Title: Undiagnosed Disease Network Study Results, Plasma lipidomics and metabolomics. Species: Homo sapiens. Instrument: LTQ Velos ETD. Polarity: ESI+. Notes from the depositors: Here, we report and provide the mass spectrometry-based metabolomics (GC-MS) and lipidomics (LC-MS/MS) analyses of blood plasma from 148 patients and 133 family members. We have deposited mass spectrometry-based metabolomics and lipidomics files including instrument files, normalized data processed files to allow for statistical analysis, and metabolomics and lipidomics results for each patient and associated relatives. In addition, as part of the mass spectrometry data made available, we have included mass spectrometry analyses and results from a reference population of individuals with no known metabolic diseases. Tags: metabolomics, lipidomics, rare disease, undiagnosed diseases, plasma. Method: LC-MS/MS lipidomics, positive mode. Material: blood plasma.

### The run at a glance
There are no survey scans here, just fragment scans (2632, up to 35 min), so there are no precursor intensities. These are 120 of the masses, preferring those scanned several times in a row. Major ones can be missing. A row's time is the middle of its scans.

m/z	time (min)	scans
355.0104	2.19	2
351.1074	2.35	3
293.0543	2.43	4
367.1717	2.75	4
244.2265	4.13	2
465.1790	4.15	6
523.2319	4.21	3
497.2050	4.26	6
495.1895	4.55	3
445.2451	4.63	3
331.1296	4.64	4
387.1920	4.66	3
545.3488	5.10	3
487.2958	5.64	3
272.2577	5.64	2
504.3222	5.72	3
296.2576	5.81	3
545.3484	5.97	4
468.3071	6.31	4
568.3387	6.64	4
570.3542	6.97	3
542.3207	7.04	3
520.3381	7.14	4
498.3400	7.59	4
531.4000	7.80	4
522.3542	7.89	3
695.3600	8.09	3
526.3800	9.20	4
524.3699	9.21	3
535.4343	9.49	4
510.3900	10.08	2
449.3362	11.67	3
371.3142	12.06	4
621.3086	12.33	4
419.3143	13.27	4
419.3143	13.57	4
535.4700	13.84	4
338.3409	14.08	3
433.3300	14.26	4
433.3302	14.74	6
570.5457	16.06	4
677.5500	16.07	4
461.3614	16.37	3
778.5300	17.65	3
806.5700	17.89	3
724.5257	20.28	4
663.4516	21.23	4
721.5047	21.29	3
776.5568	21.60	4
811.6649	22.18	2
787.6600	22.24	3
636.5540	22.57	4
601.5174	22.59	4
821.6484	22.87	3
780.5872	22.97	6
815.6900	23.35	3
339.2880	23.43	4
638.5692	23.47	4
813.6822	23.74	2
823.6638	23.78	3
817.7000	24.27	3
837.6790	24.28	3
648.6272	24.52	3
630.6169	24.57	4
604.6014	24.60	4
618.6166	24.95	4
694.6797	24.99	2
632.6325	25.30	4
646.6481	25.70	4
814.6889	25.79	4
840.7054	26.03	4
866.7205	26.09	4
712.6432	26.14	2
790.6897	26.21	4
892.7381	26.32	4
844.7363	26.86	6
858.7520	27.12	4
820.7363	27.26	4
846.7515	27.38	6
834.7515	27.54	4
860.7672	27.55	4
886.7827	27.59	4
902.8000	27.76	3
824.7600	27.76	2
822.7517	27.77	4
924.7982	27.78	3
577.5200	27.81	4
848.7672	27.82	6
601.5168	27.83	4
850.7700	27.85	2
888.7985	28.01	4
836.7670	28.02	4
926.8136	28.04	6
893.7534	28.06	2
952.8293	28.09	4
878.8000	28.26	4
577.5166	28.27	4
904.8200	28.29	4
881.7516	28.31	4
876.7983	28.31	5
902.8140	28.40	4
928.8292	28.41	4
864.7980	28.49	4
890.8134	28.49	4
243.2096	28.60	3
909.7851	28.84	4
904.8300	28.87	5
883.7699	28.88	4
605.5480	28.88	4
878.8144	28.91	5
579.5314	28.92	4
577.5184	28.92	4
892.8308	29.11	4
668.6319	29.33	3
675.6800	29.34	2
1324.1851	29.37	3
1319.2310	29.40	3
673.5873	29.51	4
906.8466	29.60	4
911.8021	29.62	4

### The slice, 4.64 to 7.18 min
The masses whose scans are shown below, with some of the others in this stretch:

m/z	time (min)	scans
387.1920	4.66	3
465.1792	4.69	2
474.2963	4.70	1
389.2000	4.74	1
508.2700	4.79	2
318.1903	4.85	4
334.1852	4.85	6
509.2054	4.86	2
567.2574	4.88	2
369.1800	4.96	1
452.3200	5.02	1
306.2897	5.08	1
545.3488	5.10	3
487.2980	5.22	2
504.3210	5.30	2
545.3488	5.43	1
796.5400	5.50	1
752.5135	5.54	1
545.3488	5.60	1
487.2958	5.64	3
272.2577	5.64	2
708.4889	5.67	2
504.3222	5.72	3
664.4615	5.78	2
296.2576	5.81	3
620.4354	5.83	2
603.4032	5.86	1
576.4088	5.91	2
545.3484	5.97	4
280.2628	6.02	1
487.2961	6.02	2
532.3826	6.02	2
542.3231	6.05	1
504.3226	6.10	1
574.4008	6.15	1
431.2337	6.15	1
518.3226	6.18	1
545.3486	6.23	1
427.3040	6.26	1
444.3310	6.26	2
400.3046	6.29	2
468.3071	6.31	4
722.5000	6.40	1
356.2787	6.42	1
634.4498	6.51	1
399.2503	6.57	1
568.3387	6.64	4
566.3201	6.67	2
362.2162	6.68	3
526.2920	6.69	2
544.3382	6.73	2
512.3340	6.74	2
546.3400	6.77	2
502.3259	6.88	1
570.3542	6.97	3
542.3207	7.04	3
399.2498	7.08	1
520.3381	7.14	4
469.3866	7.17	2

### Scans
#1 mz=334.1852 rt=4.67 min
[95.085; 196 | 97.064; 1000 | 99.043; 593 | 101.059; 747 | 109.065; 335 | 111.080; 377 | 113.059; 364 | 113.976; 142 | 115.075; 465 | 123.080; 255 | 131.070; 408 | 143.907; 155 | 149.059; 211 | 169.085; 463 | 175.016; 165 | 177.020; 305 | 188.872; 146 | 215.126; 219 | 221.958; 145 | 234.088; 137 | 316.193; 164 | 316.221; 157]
Likely formula C15H24O7 ([M+NH4]+, ion C15H28NO7+). This scan alone may not settle the call. Confidence 0.75.
Peak formulas, by exact mass:
  m/z 234.088 C13H14O4+•
  m/z 169.085 C9H13O3+
  m/z 149.059 C9H9O2+
  m/z 131.070 C6H11O3+
  m/z 123.080 C8H11O+
  m/z 115.075 C6H11O2+
  m/z 113.059 C6H9O2+
  m/z 111.080 C7H11O+
  m/z 109.065 C7H9O+
  m/z 101.059 C5H9O2+
  m/z 99.043 C5H7O2+
  m/z 97.064 C6H9O+
  m/z 95.085 C7H11+

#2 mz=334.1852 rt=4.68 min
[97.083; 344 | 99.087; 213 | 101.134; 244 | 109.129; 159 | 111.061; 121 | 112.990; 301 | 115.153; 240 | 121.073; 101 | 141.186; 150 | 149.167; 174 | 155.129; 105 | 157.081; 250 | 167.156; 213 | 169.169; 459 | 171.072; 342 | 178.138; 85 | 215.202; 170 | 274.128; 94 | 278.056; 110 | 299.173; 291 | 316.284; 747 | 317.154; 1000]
The ion is C15H28NO7+. This scan alone may not settle the call. Much of the strong signal is not assigned to this ion.

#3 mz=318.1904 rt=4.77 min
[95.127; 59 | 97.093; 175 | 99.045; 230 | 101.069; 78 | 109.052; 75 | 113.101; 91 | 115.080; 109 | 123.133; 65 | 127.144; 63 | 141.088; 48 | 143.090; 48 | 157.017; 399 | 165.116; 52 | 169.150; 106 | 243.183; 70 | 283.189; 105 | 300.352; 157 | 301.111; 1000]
The ion is C15H28NO6+. This scan alone may not settle the call. Much of the strong signal is not assigned to this ion.

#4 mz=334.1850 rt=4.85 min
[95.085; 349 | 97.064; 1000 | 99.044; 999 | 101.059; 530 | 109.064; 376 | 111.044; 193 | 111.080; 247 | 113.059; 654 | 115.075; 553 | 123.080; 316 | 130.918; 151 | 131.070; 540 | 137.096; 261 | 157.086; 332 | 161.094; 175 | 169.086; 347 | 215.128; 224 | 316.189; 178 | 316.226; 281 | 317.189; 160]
Likely formula C15H24O7 ([M+NH4]+, ion C15H28NO7+). This scan alone may not settle the call. Confidence 0.75.
Peak formulas, by exact mass:
  m/z 215.128 C11H19O4+
  m/z 169.086 C9H13O3+
  m/z 157.086 C8H13O3+
  m/z 137.096 C9H13O+
  m/z 131.070 C6H11O3+
  m/z 123.080 C8H11O+
  m/z 115.075 C6H11O2+
  m/z 113.059 C6H9O2+
  m/z 111.080 C7H11O+
  m/z 111.044 C6H7O2+
  m/z 109.064 C7H9O+
  m/z 101.059 C5H9O2+
  m/z 99.044 C5H7O2+
  m/z 97.064 C6H9O+
  m/z 95.085 C7H11+

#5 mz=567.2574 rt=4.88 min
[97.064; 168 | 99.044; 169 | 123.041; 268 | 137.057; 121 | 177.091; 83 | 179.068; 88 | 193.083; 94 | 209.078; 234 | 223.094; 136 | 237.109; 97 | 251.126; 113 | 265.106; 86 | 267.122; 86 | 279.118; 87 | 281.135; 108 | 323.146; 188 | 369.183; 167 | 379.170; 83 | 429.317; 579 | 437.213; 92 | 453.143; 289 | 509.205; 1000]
Small ions: 99.044 C5H7O2+. No confident formula. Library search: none.

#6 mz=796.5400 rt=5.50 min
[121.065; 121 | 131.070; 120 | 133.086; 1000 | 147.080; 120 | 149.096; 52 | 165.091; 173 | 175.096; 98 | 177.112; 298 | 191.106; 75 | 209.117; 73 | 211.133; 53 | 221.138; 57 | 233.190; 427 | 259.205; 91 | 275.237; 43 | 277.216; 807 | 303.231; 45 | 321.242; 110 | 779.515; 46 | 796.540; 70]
Likely formula C40H74O14 ([M+NH4]+, ion C40H78NO14+). Confidence 0.92.
Structure candidates for C40H74O14 [M+NH4]+, most likely first:
  Triton X-100.13, CC(C)(C)CC(C)(C)c1ccc(OCCOCCOCCOCCOCCOCCOCCOCCOCCOCCOCCOCCOCCO)cc1: 0.46
  CCCCCCCCc1ccc(OCCOCCOCCOCCOCCOCCOCCOCCOCCOCCOCCOCCOCCO)cc1: 0.13
  not listed: 0.41
Peak formulas, by exact mass:
  m/z 796.540 precursor
  m/z 779.515 C40H75O14+ (NH3 lost)
  m/z 321.242 C20H33O3+
  m/z 303.231 C20H31O2+
  m/z 277.216 C18H29O2+
  m/z 275.237 C19H31O+
  m/z 259.205 C18H27O+
  m/z 233.190 C16H25O+
  m/z 221.138 C10H21O5+
  m/z 211.133 C12H19O3+
  m/z 209.117 C12H17O3+
  m/z 191.106 C12H15O2+
  m/z 177.112 C8H17O4+
  m/z 175.096 C8H15O4+
  m/z 165.091 C10H13O2+
  m/z 149.096 C10H13O+
  m/z 147.080 C10H11O+
  m/z 133.086 C6H13O3+
  m/z 131.070 C6H11O3+
  m/z 121.065 C8H9O+

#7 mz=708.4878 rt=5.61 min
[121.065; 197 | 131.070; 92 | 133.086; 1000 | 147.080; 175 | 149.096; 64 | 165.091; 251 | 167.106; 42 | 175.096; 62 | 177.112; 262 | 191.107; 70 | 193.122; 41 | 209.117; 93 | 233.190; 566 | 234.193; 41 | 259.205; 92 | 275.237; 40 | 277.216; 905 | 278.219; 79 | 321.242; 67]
Likely formula C36H66O12 ([M+NH4]+, ion C36H70NO12+). Confidence 0.90.
Structure candidates for C36H66O12 [M+NH4]+, most likely first:
  Octoxynol-11, CC(C)(C)CC(C)(C)c1ccc(OCCOCCOCCOCCOCCOCCOCCOCCOCCOCCOCCO)cc1: 0.44
  CCCCCCCCc1ccc(OCCOCCOCCOCCOCCOCCOCCOCCOCCOCCOCCO)cc1: 0.20
  not listed: 0.36
Peak formulas, by exact mass:
  m/z 321.242 C20H33O3+
  m/z 277.216 C18H29O2+
  m/z 275.237 C19H31O+
  m/z 259.205 C18H27O+
  m/z 233.190 C16H25O+
  m/z 209.117 C12H17O3+
  m/z 193.122 C12H17O2+
  m/z 191.107 C12H15O2+
  m/z 177.112 C8H17O4+
  m/z 175.096 C8H15O4+
  m/z 167.106 C10H15O2+
  m/z 165.091 C10H13O2+
  m/z 149.096 C10H13O+
  m/z 147.080 C10H11O+
  m/z 133.086 C6H13O3+
  m/z 131.070 C6H11O3+
  m/z 121.065 C8H9O+

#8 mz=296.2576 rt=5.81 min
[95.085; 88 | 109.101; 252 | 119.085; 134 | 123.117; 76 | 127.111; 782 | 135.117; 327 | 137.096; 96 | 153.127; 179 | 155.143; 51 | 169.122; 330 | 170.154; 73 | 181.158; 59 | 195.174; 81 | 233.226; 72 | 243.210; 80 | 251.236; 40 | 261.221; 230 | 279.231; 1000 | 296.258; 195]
The ion is C18H34NO2+. Confidence 0.98.
Peak formulas, by exact mass:
  m/z 296.258 precursor
  m/z 279.231 C18H31O2+ (NH3 lost)
  m/z 261.221 C18H29O+ (H2O + NH3 lost)
  m/z 251.236 C17H31O+ (CH3NO lost)
  m/z 243.210 C18H27+ (2 H2O + NH3 lost)
  m/z 233.226 C17H29+ (CH5NO2 lost)
  m/z 195.174 C13H23O+
  m/z 181.158 C12H21O+
  m/z 170.154 C10H20NO+
  m/z 169.122 C10H17O2+
  m/z 155.143 C10H19O+
  m/z 153.127 C10H17O+
  m/z 137.096 C9H13O+
  m/z 135.117 C10H15+
  m/z 127.111 C8H15O+
  m/z 123.117 C9H15+
  m/z 119.085 C9H11+
  m/z 109.101 C8H13+
  m/z 95.085 C7H11+

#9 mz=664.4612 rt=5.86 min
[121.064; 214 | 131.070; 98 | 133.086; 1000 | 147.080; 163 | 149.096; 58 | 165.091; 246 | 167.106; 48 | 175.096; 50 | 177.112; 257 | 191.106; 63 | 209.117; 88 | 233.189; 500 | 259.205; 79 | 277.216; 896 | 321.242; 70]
Likely formula C34H62O11 ([M+NH4]+, ion C34H66NO11+). Confidence 0.97. Class: Benzene and substituted derivatives.
Structure candidates for C34H62O11 [M+NH4]+, most likely first:
  Oxtoxynol-10, CC(C)(C)CC(C)(C)c1ccc(OCCOCCOCCOCCOCCOCCOCCOCCOCCOCCO)cc1: 0.47
  CCCCCCCCc1ccc(OCCOCCOCCOCCOCCOCCOCCOCCOCCOCCO)cc1: 0.09
  CCCCCC(C)(C)c1ccc(OCCOCCOCCOCCOCCOCCOCCOCCOCCOCCO)cc1: 0.03
  not listed: 0.41
Peak formulas, by exact mass:
  m/z 321.242 C20H33O3+
  m/z 277.216 C18H29O2+
  m/z 259.205 C18H27O+
  m/z 233.189 C16H25O+
  m/z 209.117 C12H17O3+
  m/z 191.106 C12H15O2+
  m/z 177.112 C8H17O4+
  m/z 175.096 C8H15O4+
  m/z 167.106 C10H15O2+
  m/z 165.091 C10H13O2+
  m/z 149.096 C10H13O+
  m/z 147.080 C10H11O+
  m/z 133.086 C6H13O3+
  m/z 131.070 C6H11O3+
  m/z 121.064 C8H9O+

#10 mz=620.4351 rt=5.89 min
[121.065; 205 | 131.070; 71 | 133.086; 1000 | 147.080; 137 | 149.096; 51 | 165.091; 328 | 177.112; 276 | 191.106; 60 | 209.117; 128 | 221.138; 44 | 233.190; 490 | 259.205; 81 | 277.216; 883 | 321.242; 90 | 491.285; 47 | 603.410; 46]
Likely formula C32H58O10 ([M+NH4]+, ion C32H62NO10+). Confidence 1.00.
Structure candidates for C32H58O10 [M+NH4]+, most likely first:
  Igepal CA, CC(C)(C)CC(C)(C)c1ccc(OCCOCCOCCOCCOCCOCCOCCOCCOCCO)cc1: 0.44
  CCCCCCCCc1ccc(OCCOCCOCCOCCOCCOCCOCCOCCOCCO)cc1: 0.14
  not listed: 0.42
Peak formulas, by exact mass:
  m/z 603.410 C32H59O10+ (NH3 lost)
  m/z 491.285 C24H43O10+
  m/z 321.242 C20H33O3+
  m/z 277.216 C18H29O2+
  m/z 259.205 C18H27O+
  m/z 233.190 C16H25O+
  m/z 221.138 C10H21O5+
  m/z 209.117 C12H17O3+
  m/z 191.106 C12H15O2+
  m/z 177.112 C8H17O4+
  m/z 165.091 C10H13O2+
  m/z 149.096 C10H13O+
  m/z 147.080 C10H11O+
  m/z 133.086 C6H13O3+
  m/z 131.070 C6H11O3+
  m/z 121.065 C8H9O+

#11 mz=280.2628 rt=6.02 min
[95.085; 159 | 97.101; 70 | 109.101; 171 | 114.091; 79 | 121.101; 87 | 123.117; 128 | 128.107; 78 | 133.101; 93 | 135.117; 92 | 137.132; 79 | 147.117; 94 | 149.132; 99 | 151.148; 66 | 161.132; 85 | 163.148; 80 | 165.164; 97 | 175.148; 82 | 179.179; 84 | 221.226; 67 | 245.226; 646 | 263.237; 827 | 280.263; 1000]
The ion is C18H34NO+. Confidence 1.00.
Peak formulas, by exact mass:
  m/z 280.263 precursor
  m/z 263.237 C18H31O+ (NH3 lost)
  m/z 245.226 C18H29+ (H2O + NH3 lost)
  m/z 221.226 C16H29+ (C2H5NO lost)
  m/z 179.179 C13H23+
  m/z 165.164 C12H21+
  m/z 163.148 C12H19+
  m/z 151.148 C11H19+
  m/z 149.132 C11H17+
  m/z 147.117 C11H15+
  m/z 137.132 C10H17+
  m/z 135.117 C10H15+
  m/z 133.101 C10H13+
  m/z 128.107 C7H14NO+
  m/z 123.117 C9H15+
  m/z 121.101 C9H13+
  m/z 114.091 C6H12NO+
  m/z 109.101 C8H13+
  m/z 97.101 C7H13+
  m/z 95.085 C7H11+

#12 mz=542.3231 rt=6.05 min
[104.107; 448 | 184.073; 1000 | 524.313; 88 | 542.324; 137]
Level 3: LPC 20:5 | C28H48NO7P | [M+H]+.
Peak formulas, by exact mass:
  m/z 542.324 precursor
  m/z 524.313 C28H47NO6P+ (H2O lost)
  m/z 184.073 C5H15NO4P+
  m/z 104.107 C5H14NO+

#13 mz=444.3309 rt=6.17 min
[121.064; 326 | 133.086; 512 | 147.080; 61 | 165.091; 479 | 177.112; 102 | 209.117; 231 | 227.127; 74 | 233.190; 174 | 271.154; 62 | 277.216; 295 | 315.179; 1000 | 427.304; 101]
The ion is C24H46NO6+. Confidence 1.00. Class: Benzene and substituted derivatives.
Peak formulas, by exact mass:
  m/z 427.304 C24H43O6+ (NH3 lost)
  m/z 315.179 C16H27O6+
  m/z 271.154 C14H23O5+
  m/z 233.190 C16H25O+
  m/z 227.127 C12H19O4+
  m/z 209.117 C12H17O3+
  m/z 165.091 C10H13O2+
  m/z 147.080 C10H11O+
  m/z 121.064 C8H9O+

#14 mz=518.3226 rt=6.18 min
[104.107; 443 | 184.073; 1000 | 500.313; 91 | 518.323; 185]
Fragments are those of a lysophosphatidylcholine. Mass fits LPC 18:3, C26H48NO7P, as [M+H]+.
Peak formulas, by exact mass:
  m/z 518.323 precursor
  m/z 500.313 C26H47NO6P+ (H2O lost)
  m/z 184.073 C5H15NO4P+
  m/z 104.107 C5H14NO+

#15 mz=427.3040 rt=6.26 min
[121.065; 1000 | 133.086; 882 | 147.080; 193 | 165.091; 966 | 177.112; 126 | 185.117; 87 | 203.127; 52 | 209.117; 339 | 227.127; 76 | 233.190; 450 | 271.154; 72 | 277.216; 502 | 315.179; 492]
[M+H]+ of C24H42O6; best candidate, uncertain: CC(C)(C)CC(C)(C)c1ccc(OCCOCCOCCOCCOCCO)cc1. Confidence 0.69. Class: Benzene and substituted derivatives.
Structure candidates for C24H42O6 [M+H]+, most likely first:
  CC(C)(C)CC(C)(C)c1ccc(OCCOCCOCCOCCOCCO)cc1: 0.69
  CCCCCC(C)(C)c1ccc(OCCOCCOCCOCCOCCO)cc1: 0.04
  not listed: 0.27
Peak formulas, by exact mass:
  m/z 315.179 C16H27O6+
  m/z 277.216 C18H29O2+
  m/z 271.154 C14H23O5+
  m/z 233.190 C16H25O+
  m/z 227.127 C12H19O4+
  m/z 209.117 C12H17O3+
  m/z 203.127 C10H19O4+
  m/z 185.117 C10H17O3+
  m/z 165.091 C10H13O2+
  m/z 147.080 C10H11O+
  m/z 121.065 C8H9O+

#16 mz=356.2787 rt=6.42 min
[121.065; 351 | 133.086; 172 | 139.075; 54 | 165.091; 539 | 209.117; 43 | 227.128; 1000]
The ion is C20H38NO4+. Confidence 1.00.
Peak formulas, by exact mass:
  m/z 227.128 C12H19O4+
  m/z 165.091 C10H13O2+
  m/z 139.075 C8H11O2+
  m/z 121.065 C8H9O+

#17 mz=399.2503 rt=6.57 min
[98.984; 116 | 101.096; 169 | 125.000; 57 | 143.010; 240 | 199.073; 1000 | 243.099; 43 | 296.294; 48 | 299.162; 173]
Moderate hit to Tri(butoxyethyl)phosphate, CCCCOCCOP(=O)(OCCOCCCC)OCCOCCCC; C18H39O7P as [M+H]+. The formula is firmer than the structure. Compound class: Organic acids and derivatives / Organic phosphoric acids and derivatives.
Peak formulas, by exact mass:
  m/z 299.162 C12H28O6P+
  m/z 243.099 C8H20O6P+
  m/z 199.073 C6H16O5P+
  m/z 143.010 C2H8O5P+
  m/z 125.000 C2H6O4P+

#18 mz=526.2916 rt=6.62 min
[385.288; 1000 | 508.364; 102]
Likely the lipid LPE 22:6 (C27H44NO7P, [M+H]+). This scan alone may not settle the call. Confidence 0.73.

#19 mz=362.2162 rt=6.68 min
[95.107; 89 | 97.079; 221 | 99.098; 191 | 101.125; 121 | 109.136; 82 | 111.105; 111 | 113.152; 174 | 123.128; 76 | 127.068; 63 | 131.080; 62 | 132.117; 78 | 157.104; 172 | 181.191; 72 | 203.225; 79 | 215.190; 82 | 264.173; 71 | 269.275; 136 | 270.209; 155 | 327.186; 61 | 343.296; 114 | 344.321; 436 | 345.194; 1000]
The ion is C17H32NO7+. This scan alone may not settle the call.

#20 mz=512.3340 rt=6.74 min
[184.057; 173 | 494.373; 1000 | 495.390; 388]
Tentative composition C24H51NO8P+. This scan alone may not settle the call. Much of the strong signal is not assigned to this ion.

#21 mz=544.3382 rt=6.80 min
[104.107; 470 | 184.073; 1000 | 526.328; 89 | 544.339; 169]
[M+H]+ of LPC 20:4, C28H50NO7P (rule-based lipid annotation).
Peak formulas, by exact mass:
  m/z 544.339 precursor
  m/z 526.328 C28H49NO6P+ (H2O lost)
  m/z 184.073 C5H15NO4P+
  m/z 104.107 C5H14NO+

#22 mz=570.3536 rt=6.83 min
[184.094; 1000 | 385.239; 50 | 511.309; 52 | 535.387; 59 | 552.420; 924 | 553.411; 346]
Tentative composition C30H53NO7P+. This scan alone may not settle the call. Much of the strong signal is not assigned to this ion.

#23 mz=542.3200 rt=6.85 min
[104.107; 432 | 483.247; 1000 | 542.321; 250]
Likely formula C26H50NO7P ([M+Na]+, ion C26H50NNaO7P+). Confidence 0.99. Class: Glycerophospholipids.
Peak formulas, by exact mass:
  m/z 542.321 precursor
  m/z 483.247 C23H41NaO7P+ (C3H9N lost)
  m/z 104.107 C5H14NO+

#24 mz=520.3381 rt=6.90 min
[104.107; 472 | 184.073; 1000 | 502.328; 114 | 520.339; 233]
lysophosphatidylcholine; LPC 18:2; C26H50NO7P; [M+H]+. Double-bond position and branching are not determined.
Peak formulas, by exact mass:
  m/z 520.339 precursor
  m/z 502.328 C26H49NO6P+ (H2O lost)
  m/z 184.073 C5H15NO4P+
  m/z 104.107 C5H14NO+

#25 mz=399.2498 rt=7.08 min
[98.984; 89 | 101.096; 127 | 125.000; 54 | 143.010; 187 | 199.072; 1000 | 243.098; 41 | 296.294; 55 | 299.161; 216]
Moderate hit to Tri(butoxyethyl)phosphate, CCCCOCCOP(=O)(OCCOCCCC)OCCOCCCC; C18H39O7P as [M+H]+. The formula is firmer than the structure.
Peak formulas, by exact mass:
  m/z 299.161 C12H28O6P+
  m/z 243.098 C8H20O6P+
  m/z 199.072 C6H16O5P+
  m/z 143.010 C2H8O5P+
  m/z 125.000 C2H6O4P+
  m/z 101.096 C6H13O+
  m/z 98.984 H4O4P+

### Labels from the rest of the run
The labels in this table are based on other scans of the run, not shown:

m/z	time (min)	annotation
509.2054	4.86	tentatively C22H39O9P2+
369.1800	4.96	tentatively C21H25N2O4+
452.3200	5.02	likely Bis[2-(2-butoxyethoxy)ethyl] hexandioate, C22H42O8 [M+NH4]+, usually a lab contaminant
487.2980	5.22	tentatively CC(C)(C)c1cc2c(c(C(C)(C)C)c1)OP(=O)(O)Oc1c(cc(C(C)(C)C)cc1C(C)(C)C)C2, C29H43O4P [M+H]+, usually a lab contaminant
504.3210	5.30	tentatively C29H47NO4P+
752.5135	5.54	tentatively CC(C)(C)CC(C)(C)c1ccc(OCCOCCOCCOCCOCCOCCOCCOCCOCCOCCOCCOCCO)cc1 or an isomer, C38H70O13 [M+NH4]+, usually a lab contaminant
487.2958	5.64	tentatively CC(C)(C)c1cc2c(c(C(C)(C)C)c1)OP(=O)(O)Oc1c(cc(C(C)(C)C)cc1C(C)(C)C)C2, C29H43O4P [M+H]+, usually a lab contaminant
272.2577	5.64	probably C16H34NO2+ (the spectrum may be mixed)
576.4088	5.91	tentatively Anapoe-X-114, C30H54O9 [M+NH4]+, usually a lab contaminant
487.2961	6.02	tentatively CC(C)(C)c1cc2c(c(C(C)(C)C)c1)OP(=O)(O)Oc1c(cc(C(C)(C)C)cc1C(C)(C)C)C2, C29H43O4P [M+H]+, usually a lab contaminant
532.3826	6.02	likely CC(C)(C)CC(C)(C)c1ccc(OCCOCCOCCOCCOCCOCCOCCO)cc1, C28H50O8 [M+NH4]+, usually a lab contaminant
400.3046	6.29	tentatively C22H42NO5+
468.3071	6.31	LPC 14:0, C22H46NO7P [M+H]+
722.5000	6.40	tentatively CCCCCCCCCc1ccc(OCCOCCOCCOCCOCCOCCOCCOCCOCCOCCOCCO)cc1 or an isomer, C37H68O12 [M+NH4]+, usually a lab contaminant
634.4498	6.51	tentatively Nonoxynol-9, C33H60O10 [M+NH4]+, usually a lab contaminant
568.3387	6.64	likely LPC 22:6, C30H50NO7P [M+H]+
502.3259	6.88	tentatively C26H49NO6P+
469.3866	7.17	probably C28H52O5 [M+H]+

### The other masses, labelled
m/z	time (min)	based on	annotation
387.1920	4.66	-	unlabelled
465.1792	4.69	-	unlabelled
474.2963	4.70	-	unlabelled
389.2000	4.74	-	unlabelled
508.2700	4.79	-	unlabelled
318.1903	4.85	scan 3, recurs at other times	probably C15H28NO6+ (the spectrum may be mixed) (perhaps background, or a peak's tail)
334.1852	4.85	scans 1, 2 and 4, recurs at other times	probably C15H24O7 [M+NH4]+ (perhaps background, or a peak's tail)
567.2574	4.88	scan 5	unlabelled
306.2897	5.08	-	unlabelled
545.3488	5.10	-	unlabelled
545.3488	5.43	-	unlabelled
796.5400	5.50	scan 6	probably C40H74O14 [M+NH4]+, in a PEG-type series, so probably a contaminant
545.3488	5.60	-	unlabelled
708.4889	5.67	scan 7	probably C36H66O12 [M+NH4]+, in a PEG-type series, so probably a contaminant
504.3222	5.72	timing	probably [M+NH4]+ of the molecule that gives 487.2958 (C29H43O4P), usually a lab contaminant
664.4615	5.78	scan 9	probably C34H62O11 [M+NH4]+, in a PEG-type series, so probably a contaminant
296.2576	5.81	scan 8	C18H34NO2+
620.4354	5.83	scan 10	probably C32H58O10 [M+NH4]+, in a PEG-type series, so probably a contaminant
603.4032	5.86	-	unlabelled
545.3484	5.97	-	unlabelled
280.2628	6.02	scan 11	C18H34NO+
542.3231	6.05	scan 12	LPC 20:5, C28H48NO7P [M+H]+
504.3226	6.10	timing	probably [M+NH4]+ of the molecule that gives 487.2961 (C29H43O4P), usually a lab contaminant
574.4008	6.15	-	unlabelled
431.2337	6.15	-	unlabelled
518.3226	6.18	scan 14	LPC 18:3, C26H48NO7P [M+H]+
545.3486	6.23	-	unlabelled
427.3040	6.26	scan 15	tentatively CC(C)(C)CC(C)(C)c1ccc(OCCOCCOCCOCCOCCO)cc1, C24H42O6 [M+H]+, usually a lab contaminant
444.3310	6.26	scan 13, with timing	probably [M+NH4]+ of the molecule that gives 427.3040 (tentatively CC(C)(C)CC(C)(C)c1ccc(OCCOCCOCCOCCOCCO)cc1), usually a lab contaminant
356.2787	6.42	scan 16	C20H38NO4+
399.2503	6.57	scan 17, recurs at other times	tentatively Tri(butoxyethyl)phosphate or an isomer, C18H39O7P [M+H]+, usually a lab contaminant (perhaps background, or a peak's tail)
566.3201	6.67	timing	probably [M+Na]+ of the molecule that gives 544.3382 (LPC 20:4)
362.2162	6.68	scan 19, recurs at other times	probably C17H32NO7+ (perhaps background, or a peak's tail)
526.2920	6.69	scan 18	likely LPE 22:6, C27H44NO7P [M+H]+
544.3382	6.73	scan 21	LPC 20:4, C28H50NO7P [M+H]+
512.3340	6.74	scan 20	tentatively C24H51NO8P+ (the spectrum may be mixed)
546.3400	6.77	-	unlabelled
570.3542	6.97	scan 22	tentatively C30H53NO7P+ (the spectrum may be mixed)
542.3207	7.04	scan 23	probably C26H50NO7P [M+Na]+
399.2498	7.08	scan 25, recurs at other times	tentatively Tri(butoxyethyl)phosphate or an isomer, C18H39O7P [M+H]+, usually a lab contaminant (perhaps background, or a peak's tail)
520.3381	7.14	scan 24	LPC 18:2, C26H50NO7P [M+H]+

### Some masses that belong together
- At 5.64 min, 2 masses probably come from one molecule, tentatively CC(C)(C)c1cc2c(c(C(C)(C)C)c1)OP(=O)(O)Oc1c(cc(C(C)(C)C)cc1C(C)(C)C)C2 (C29H43O4P), usually a lab contaminant: 487.2958 [M+H]+ and 504.3222 [M+NH4]+.
- At 6.02 min, 2 masses probably come from one molecule, tentatively CC(C)(C)c1cc2c(c(C(C)(C)C)c1)OP(=O)(O)Oc1c(cc(C(C)(C)C)cc1C(C)(C)C)C2 (C29H43O4P), usually a lab contaminant: 487.2961 [M+H]+ and 504.3226 [M+NH4]+.
- At 6.26 min, 2 masses probably come from one molecule, tentatively CC(C)(C)CC(C)(C)c1ccc(OCCOCCOCCOCCOCCO)cc1 (C24H42O6), usually a lab contaminant: 427.3040 [M+H]+ and 444.3310 [M+NH4]+.
- At 6.73 min, 2 masses probably come from one molecule, LPC 20:4 (C28H50NO7P): 544.3382 [M+H]+ and 566.3201 [M+Na]+.